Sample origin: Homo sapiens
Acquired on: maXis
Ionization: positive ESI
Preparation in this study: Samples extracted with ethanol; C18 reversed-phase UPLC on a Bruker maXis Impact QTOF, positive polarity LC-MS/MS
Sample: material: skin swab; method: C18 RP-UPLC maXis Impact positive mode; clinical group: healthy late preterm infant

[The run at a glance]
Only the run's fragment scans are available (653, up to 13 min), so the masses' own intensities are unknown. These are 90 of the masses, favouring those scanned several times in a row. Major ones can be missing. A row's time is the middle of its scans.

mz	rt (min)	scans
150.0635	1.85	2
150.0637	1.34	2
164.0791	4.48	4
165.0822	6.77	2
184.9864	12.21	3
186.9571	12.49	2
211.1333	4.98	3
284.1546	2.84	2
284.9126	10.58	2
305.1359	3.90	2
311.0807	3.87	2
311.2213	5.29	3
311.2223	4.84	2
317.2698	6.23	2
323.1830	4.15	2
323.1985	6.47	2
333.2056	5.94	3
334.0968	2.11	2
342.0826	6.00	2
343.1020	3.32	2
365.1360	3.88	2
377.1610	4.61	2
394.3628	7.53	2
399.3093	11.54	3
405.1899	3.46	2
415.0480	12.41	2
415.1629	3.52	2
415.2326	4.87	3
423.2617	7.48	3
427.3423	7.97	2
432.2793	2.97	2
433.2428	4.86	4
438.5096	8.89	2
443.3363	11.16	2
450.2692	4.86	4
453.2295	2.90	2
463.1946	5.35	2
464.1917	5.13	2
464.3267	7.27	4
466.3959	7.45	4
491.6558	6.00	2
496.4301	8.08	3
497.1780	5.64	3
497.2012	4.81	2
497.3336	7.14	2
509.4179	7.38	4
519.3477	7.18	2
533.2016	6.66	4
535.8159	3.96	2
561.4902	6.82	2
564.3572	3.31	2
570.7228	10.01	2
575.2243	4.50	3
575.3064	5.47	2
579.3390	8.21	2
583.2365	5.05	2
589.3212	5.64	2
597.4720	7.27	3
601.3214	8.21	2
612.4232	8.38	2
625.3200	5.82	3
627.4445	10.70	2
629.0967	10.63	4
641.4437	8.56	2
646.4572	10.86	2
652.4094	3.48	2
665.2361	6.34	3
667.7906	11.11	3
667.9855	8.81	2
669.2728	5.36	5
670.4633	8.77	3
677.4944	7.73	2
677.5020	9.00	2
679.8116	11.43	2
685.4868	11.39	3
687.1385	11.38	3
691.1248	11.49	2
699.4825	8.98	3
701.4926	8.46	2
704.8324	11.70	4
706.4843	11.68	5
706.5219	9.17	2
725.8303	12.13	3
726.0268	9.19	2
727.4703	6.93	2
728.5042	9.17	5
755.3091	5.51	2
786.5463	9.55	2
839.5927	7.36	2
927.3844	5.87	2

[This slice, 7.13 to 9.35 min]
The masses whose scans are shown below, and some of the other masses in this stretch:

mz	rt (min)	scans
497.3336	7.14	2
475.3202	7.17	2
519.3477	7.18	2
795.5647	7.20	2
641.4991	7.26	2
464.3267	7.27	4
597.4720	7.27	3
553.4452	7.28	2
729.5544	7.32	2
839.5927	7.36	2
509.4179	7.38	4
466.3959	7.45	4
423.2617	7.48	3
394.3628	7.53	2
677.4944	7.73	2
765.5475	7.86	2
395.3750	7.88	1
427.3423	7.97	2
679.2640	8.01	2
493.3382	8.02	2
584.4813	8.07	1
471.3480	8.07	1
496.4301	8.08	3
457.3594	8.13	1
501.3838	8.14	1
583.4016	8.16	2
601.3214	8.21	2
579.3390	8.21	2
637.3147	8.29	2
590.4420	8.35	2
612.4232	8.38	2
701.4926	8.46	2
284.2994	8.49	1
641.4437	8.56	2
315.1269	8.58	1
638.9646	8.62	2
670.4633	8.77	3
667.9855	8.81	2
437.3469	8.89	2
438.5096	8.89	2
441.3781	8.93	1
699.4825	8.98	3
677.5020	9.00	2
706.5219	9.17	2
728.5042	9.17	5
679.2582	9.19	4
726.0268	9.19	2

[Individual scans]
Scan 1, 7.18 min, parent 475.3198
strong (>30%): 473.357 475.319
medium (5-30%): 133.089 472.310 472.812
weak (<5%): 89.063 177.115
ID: Ion formula probably C27H43N2O5+. The call may need more than this one scan. Some main peaks are unassigned, so the spectrum may be mixed.

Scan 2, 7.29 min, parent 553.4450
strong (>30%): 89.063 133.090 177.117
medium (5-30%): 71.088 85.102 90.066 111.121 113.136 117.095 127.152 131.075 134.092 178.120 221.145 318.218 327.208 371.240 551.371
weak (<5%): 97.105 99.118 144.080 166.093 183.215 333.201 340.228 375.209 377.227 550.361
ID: Ion formula probably C28H61N2O8+. This ion alone may not settle the call. Some main peaks are unassigned, so the spectrum may be mixed.

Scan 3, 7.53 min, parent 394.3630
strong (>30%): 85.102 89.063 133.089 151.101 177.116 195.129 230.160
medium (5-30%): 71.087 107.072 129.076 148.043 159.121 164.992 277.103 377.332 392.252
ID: Low-mass fragments fit 85.102 C6H13+, 71.087 C5H11+.

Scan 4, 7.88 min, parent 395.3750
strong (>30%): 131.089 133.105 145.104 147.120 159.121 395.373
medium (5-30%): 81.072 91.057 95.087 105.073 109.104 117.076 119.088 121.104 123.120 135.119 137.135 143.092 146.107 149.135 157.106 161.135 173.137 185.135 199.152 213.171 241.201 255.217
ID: Low-mass fragments fit 135.119 C10H15+, 95.087 C7H11+, 81.072 C6H9+.

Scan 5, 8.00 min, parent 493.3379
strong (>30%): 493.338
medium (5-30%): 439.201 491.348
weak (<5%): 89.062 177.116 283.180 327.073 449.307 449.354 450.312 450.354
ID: Ion formula probably C29H46N2NaO3+. This ion alone may not settle the call.

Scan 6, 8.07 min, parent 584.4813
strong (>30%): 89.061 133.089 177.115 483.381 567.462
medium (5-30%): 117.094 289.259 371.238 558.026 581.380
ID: Ion formula probably C30H66NO9+. This scan alone may not settle the call.
Assigned peaks:
  m/z 89.061 C4H9O2+

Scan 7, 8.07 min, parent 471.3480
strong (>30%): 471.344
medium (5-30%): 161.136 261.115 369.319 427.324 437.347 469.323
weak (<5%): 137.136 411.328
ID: Ion formula probably C30H47O4+. This scan alone may not settle the call.

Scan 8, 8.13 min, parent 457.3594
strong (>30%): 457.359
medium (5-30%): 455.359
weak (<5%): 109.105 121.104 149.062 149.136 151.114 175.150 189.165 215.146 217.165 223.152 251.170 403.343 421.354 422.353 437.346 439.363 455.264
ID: Ion formula probably C30H47O3+. The selected precursor is its M+2 isotope peak.

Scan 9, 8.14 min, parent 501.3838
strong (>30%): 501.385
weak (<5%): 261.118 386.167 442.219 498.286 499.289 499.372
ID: Ion formula probably C32H51O4+. The selected precursor is its M+2 isotope peak.

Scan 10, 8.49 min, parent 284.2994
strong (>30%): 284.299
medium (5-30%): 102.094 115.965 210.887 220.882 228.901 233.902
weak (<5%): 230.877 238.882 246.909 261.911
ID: Likely inorganic or metal-containing ion.

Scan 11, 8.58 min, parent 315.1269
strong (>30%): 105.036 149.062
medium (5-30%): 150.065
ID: Ion formula probably C18H19O5+. Some main peaks are unassigned, so the spectrum may be mixed.

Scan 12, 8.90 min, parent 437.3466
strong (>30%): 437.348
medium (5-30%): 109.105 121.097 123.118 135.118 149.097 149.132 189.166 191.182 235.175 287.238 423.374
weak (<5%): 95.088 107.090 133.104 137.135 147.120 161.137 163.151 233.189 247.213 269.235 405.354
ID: Ion formula probably C30H45O2+. This scan alone may not settle the call.
Assigned peaks:
  m/z 95.088 C7H11+
  m/z 123.118 C9H15+
  m/z 135.118 C10H15+
  m/z 149.097 C10H13O+
  m/z 149.132 C11H17+
  m/z 189.166 C14H21+
  m/z 191.182 C14H23+
  m/z 233.189 C16H25O+
  m/z 287.238 C20H31O+

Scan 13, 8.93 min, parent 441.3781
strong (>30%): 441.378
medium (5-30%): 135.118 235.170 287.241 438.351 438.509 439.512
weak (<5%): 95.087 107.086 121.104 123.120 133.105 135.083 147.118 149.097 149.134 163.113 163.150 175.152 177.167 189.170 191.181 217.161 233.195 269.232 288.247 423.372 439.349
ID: Composition C30H49O2+; not identified further. This scan alone may not settle the call.

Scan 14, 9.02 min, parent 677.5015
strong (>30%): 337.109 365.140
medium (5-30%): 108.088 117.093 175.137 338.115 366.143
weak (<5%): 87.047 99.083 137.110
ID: Ion formula probably C37H70N2NaO7+. This scan alone may not settle the call.

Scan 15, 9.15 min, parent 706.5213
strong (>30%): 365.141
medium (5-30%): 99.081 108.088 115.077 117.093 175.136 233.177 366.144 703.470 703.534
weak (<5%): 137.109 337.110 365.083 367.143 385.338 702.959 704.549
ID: Ion formula probably C41H73NO6P+. This ion alone may not settle the call.

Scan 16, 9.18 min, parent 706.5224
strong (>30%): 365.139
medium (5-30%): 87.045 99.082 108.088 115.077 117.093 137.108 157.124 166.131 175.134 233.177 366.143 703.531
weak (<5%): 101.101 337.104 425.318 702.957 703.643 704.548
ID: Low-mass fragments fit 137.108 C8H13N2+, 117.093 C6H13O2+, 115.077 C6H11O2+, 87.045 C4H7O2+.

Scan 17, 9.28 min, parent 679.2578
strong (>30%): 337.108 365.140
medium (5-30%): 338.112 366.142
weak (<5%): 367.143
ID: Ranked ion formulas (unconfirmed): C33H43O15+ 0.28.

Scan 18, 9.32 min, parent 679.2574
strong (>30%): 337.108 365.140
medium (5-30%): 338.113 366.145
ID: Ranked ion formulas (unconfirmed): C33H43O15+ 0.24.

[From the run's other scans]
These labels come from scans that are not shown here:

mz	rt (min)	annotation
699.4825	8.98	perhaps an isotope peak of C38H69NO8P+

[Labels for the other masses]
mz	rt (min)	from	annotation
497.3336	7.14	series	probably an ethoxylated polymer, one of a series 44.026 Da apart in neutral mass
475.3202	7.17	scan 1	tentatively C27H43N2O5+ (the spectrum may be mixed)
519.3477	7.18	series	probably an ethoxylated polymer, one of a series 44.026 Da apart in neutral mass
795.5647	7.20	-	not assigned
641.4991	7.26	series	probably an ethoxylated polymer, one of a series 44.026 Da apart in neutral mass
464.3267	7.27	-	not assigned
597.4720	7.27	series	probably an ethoxylated polymer, one of a series 44.026 Da apart in neutral mass
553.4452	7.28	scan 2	tentatively C28H61N2O8+ (the spectrum may be mixed)
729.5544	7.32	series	probably an ethoxylated polymer, one of a series 44.026 Da apart in neutral mass
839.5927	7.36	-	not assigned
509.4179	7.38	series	probably an ethoxylated polymer, one of a series 44.026 Da apart in neutral mass
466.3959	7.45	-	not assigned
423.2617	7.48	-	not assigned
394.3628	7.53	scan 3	not assigned
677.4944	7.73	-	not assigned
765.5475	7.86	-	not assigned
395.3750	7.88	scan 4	not assigned
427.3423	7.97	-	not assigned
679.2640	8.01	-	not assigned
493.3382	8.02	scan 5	tentatively C29H46N2NaO3+
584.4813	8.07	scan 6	tentatively C30H66NO9+
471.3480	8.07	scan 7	tentatively C30H47O4+
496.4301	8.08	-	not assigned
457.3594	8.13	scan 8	perhaps an isotope peak of C30H47O3+
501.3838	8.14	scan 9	perhaps an isotope peak of C32H51O4+
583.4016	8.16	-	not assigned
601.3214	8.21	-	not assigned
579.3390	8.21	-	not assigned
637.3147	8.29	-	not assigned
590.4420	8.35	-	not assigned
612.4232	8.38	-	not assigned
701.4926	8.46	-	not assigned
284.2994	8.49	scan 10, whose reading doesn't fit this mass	not assigned
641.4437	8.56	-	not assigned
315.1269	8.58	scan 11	tentatively C18H19O5+ (the spectrum may be mixed)
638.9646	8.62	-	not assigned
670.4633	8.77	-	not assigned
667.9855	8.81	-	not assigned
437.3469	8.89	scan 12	tentatively C30H45O2+
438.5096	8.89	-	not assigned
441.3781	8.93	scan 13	probably C30H49O2+
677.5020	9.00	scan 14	tentatively C37H70N2NaO7+
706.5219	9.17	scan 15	tentatively C41H73NO6P+
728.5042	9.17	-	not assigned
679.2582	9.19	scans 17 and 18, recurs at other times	not assigned (perhaps background, or a peak's tail)
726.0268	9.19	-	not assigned